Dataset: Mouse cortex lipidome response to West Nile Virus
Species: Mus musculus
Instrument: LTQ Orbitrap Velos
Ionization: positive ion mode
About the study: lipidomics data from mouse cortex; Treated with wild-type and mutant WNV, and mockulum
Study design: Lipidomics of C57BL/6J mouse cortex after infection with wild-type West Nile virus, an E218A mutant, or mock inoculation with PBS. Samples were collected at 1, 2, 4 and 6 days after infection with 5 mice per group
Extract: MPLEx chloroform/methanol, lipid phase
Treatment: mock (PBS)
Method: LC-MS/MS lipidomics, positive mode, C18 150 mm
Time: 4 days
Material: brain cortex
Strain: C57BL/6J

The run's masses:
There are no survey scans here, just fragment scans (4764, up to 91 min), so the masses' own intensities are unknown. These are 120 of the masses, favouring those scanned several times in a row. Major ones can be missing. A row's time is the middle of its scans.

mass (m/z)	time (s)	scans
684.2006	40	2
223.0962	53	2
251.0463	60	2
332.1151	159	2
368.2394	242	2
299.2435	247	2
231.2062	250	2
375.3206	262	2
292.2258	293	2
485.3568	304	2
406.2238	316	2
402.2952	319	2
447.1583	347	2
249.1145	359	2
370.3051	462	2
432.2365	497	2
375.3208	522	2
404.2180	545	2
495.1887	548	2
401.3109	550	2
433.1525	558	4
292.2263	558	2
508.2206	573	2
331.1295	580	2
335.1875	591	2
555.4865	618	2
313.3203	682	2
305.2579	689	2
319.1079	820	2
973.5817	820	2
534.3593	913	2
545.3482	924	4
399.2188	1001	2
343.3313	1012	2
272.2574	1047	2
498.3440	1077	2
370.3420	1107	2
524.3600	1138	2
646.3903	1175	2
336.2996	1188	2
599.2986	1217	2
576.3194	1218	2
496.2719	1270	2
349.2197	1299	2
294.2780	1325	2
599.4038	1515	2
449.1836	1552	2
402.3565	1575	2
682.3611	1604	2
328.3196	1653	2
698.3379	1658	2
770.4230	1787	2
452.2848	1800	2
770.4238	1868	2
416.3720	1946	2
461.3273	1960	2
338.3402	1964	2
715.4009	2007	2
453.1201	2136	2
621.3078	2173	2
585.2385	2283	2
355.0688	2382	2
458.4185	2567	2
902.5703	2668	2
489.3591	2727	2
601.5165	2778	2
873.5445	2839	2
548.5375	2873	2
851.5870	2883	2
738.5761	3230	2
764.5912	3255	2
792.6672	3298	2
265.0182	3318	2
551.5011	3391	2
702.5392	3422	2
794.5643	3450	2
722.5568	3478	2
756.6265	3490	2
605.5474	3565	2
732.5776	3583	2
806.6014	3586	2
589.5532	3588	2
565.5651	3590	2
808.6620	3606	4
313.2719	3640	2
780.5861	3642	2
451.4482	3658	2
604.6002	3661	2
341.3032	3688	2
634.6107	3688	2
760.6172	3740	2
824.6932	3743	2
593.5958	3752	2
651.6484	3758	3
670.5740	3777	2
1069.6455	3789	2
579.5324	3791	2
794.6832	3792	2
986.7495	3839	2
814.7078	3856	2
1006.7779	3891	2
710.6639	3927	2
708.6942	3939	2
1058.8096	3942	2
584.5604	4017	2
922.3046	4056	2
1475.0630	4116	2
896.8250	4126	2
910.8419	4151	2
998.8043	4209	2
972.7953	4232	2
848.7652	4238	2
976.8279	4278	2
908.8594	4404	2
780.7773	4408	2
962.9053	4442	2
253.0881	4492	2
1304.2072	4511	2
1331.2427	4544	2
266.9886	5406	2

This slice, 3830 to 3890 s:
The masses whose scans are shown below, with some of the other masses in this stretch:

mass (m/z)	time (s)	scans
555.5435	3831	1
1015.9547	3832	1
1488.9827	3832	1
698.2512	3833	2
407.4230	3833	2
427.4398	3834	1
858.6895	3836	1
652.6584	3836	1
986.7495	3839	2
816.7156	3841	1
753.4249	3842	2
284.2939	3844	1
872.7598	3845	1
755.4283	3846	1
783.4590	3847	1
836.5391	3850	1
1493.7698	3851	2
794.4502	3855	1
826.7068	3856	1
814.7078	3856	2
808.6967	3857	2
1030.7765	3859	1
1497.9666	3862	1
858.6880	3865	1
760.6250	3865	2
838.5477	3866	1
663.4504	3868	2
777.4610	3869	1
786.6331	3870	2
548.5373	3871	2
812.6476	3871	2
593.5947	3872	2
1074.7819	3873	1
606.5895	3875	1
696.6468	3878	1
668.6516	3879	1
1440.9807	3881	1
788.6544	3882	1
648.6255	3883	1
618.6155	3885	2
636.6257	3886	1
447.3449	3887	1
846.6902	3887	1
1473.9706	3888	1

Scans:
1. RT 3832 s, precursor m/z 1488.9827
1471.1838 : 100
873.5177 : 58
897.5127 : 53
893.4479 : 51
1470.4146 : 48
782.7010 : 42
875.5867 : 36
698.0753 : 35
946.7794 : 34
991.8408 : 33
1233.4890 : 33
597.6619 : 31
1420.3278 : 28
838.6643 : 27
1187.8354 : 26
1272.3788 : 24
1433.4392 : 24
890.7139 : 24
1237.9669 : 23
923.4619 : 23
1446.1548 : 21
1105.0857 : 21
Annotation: Tentative composition C83H144NO17P2+. Much of the strong signal is not assigned to this ion.

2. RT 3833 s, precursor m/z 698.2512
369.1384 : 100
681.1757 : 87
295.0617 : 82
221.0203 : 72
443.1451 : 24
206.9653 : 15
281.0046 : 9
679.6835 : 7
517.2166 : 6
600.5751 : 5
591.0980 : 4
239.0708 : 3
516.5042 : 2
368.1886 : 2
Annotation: Likely siloxane background ion. This scan alone may not settle the call.

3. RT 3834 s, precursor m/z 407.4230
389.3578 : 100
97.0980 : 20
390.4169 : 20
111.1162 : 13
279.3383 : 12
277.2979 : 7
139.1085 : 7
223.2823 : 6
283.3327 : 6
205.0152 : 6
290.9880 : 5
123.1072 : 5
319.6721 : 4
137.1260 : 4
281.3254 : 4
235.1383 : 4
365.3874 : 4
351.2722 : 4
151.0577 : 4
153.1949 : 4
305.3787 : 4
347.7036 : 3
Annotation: The ion is C28H55O+. This scan alone may not settle the call. Much of the strong signal is not assigned to this ion.

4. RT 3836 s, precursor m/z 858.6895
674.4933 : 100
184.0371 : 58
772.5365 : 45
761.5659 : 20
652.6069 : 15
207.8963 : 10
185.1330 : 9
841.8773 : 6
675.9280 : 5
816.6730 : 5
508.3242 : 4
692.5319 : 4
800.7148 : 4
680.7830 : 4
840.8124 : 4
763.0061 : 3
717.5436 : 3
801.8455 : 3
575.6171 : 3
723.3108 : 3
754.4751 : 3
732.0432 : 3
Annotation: Tentative composition C49H97NO8P+. This scan alone may not settle the call.

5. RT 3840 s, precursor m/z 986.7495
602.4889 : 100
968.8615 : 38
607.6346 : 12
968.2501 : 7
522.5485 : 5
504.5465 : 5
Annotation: Tentative composition C59H105NO8P+. This scan alone may not settle the call.
Peak formulas, by exact mass: 607.6346 C41H83O2+

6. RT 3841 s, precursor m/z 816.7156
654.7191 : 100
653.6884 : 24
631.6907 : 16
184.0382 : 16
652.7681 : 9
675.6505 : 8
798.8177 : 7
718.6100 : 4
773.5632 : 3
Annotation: Tentative composition C48H96NO8+. What was isolated is the M+2 isotope of that ion.

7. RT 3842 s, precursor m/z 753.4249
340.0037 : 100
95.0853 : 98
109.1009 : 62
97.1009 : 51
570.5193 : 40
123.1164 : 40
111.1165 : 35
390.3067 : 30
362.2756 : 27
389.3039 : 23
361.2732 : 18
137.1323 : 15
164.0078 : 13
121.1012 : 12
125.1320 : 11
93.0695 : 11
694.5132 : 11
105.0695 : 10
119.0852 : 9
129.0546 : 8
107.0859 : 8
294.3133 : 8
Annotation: Fragments with one fitting formula: 137.1323 C10H17+, 129.0546 C6H9O3+, 125.1320 C9H17+, 123.1164 C9H15+, 121.1012 C9H13+, 119.0852 C9H11+, 111.1165 C8H15+, 109.1009 C8H13+, 107.0859 C8H11+, 105.0695 C8H9+, 97.1009 C7H13+, 95.0853 C7H11+, 93.0695 C7H9+.

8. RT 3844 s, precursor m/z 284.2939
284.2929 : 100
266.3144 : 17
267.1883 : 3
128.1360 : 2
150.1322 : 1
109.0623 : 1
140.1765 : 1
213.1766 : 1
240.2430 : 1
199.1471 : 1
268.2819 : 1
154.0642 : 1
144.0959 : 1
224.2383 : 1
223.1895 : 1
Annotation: Tentative composition C18H38NO+.

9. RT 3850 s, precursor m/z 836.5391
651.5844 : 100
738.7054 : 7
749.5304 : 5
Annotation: C46H79NO10P+; most likely C46H78NO10P as [M+H]+. No structure assigned. Likely class: Glycerophospholipids. This scan alone may not settle the call.

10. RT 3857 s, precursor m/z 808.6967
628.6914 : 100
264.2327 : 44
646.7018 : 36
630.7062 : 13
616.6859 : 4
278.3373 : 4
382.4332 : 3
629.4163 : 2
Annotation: The ion is C49H94NO7+. This scan alone may not settle the call.

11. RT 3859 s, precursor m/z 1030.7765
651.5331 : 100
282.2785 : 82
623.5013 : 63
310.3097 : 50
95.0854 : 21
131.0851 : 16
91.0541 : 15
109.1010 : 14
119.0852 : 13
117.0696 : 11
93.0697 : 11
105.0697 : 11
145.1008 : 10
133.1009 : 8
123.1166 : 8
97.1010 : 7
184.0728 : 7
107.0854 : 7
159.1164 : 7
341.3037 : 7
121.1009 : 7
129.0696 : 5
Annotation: Tentative composition C61H109NO9P+. This scan alone may not settle the call.
Structure candidates for C61H108NO9P [M+H]+, most likely first: CCC=CCC=CCC=CCCCCCCCCCC(=O)OCC(COP(=O)(O)OCCNC(=O)CCCCCCCCCCCCCCC)OC(=O)CCCCCCCCCC=CCC=CCC=CCC 0.06 | CCC=CCC=CCC=CCC=CCC=CCC=CCCCCCCCCCCCCCCCCC(=O)OCC(COP(=O)(O)OCCNC(=O)CCCCCCCCCCCCCCC)OC(=O)CCC 0.03 | CCC=CCC=CCC=CCCCCCCCCCC(=O)OC(COC(=O)CCCCCCC=CCC=CCC=CCCCCC)COP(=O)(O)OCCNC(=O)CCCCCCCCCCCCCCC 0.03 | not listed 0.88
Peak formulas, by exact mass: 341.3037 C21H41O3+ | 310.3097 C20H40NO+ | 282.2785 C18H36NO+ | 184.0728 C5H15NO4P+ | 159.1164 C12H15+ | 145.1008 C11H13+ | 133.1009 C10H13+ | 131.0851 C10H11+ | 129.0696 C10H9+ | 123.1166 C9H15+ | 121.1009 C9H13+ | 119.0852 C9H11+ | 117.0696 C9H9+ | 109.1010 C8H13+ | 107.0854 C8H11+ | 105.0697 C8H9+ | 97.1010 C7H13+ | 95.0854 C7H11+ | 93.0697 C7H9+ | 91.0541 C7H7+

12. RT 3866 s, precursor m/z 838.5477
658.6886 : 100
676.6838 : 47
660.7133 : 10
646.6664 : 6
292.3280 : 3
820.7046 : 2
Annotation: The ion is C46H79NO10P+. What was isolated is the M+2 isotope of that ion.

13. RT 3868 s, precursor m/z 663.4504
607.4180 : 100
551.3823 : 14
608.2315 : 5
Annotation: The ion is C42H64O4P+. This scan alone may not settle the call. Much of the strong signal is not assigned to this ion.

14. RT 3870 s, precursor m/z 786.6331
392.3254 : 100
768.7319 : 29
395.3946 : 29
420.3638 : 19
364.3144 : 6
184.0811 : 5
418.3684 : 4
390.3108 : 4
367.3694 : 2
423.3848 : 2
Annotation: The ion is C45H89NO7P+. This scan alone may not settle the call.

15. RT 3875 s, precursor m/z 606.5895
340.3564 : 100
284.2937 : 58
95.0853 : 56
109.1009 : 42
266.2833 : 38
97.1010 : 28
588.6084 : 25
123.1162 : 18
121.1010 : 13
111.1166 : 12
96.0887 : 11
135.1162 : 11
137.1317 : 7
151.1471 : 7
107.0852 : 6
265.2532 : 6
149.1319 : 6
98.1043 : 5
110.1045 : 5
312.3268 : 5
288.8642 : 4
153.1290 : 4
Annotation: Fragments with one fitting formula: 151.1471 C11H19+, 149.1319 C11H17+, 137.1317 C10H17+, 135.1162 C10H15+, 123.1162 C9H15+, 121.1010 C9H13+, 111.1166 C8H15+, 109.1009 C8H13+, 107.0852 C8H11+, 97.1010 C7H13+, 95.0853 C7H11+.

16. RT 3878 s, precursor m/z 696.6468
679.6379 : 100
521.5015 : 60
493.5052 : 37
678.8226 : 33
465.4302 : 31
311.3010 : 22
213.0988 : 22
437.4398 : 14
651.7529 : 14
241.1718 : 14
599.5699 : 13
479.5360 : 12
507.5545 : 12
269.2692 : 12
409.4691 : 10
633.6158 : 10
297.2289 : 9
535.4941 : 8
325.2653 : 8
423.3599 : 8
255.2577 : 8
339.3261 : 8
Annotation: Tentative composition C43H86NO5+.

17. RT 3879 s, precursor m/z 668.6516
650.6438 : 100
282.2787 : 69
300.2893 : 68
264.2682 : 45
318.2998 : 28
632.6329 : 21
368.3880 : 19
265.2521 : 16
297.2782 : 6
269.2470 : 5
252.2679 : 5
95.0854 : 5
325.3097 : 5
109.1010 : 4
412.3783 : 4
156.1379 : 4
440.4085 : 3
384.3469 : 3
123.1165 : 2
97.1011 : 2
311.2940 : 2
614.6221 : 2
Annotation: Likely the lipid Cer 42:0;O3 (C42H85NO4, [M+H]+).
Peak formulas, by exact mass: 650.6438 C42H84NO3+ (loss of H2O) | 632.6329 C42H82NO2+ (loss of 2 H2O) | 368.3880 C24H50NO+ | 325.3097 C21H41O2+ | 318.2998 C18H40NO3+ | 300.2893 C18H38NO2+ | 297.2782 C19H37O2+ | 282.2787 C18H36NO+ | 269.2470 C17H33O2+ | 265.2521 C18H33O+ | 264.2682 C18H34N+ | 252.2679 C17H34N+ | 95.0854 C7H11+

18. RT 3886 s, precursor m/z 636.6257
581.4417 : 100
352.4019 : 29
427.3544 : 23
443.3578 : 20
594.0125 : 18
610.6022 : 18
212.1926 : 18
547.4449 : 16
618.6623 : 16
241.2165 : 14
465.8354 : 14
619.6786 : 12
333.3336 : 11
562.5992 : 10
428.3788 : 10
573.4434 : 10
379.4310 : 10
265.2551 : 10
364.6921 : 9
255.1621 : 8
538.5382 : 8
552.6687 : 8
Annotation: Tentative composition C41H82NO3+. This scan alone may not settle the call.

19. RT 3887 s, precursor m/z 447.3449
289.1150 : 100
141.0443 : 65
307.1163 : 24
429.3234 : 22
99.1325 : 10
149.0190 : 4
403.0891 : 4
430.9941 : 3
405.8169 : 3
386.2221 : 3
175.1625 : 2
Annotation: Tentative composition C28H47O4+. This scan alone may not settle the call. Much of the strong signal is not assigned to this ion.

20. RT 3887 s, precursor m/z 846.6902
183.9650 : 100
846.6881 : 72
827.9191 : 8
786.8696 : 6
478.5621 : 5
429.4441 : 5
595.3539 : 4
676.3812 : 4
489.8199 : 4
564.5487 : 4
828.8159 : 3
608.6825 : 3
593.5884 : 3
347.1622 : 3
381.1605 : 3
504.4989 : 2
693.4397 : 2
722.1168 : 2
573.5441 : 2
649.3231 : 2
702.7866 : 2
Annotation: Tentative composition C48H97NO8P+. This scan alone may not settle the call.

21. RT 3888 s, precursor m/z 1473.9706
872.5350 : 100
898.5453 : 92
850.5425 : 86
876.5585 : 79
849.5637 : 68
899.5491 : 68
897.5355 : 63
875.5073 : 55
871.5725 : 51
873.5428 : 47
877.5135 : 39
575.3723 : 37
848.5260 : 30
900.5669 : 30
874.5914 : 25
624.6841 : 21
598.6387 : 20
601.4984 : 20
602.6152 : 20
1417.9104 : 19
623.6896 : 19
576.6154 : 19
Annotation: Tentative composition C81H144NaO17P2+. This scan alone may not settle the call. Much of the strong signal is not assigned to this ion.

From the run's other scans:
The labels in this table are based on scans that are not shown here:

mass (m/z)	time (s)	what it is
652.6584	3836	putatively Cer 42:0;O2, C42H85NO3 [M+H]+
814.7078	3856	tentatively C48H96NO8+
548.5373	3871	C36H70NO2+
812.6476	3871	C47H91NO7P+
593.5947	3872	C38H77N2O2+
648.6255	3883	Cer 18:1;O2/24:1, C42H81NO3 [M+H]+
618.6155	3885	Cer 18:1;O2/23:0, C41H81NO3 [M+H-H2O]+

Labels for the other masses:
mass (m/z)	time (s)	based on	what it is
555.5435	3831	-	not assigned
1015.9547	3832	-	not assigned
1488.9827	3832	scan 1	tentatively C83H144NO17P2+ (the spectrum may be mixed)
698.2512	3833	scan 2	probably a siloxane background ion
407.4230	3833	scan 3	probably C28H55O+ (the spectrum may be mixed)
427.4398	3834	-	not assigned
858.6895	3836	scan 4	tentatively C49H97NO8P+
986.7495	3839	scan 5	tentatively C59H105NO8P+
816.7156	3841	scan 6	perhaps an isotope peak of C48H96NO8+
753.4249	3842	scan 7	not assigned
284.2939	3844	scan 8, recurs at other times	tentatively C18H38NO+ (perhaps background, or a peak's tail)
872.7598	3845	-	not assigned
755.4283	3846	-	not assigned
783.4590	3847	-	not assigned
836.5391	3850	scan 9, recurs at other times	probably C46H78NO10P [M+H]+ (perhaps background, or a peak's tail)
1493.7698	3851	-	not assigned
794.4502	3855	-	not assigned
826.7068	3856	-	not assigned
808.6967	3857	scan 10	probably C49H94NO7+
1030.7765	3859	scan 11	tentatively C61H109NO9P+
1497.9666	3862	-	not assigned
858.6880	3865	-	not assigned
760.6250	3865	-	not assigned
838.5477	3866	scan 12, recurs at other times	perhaps an isotope peak of C46H79NO10P+ (perhaps background, or a peak's tail)
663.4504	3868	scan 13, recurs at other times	probably C42H64O4P+ (the spectrum may be mixed) (perhaps background, or a peak's tail)
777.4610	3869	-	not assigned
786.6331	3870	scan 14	probably C45H89NO7P+
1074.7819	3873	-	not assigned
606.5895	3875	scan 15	not assigned
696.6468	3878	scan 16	tentatively C43H86NO5+
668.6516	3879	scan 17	likely Cer 42:0;O3, C42H85NO4 [M+H]+
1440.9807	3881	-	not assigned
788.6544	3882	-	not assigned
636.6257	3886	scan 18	tentatively C41H82NO3+
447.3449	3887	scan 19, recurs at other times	tentatively C28H47O4+ (the spectrum may be mixed) (perhaps background, or a peak's tail)
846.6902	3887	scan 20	tentatively C48H97NO8P+
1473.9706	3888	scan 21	tentatively C81H144NaO17P2+ (the spectrum may be mixed)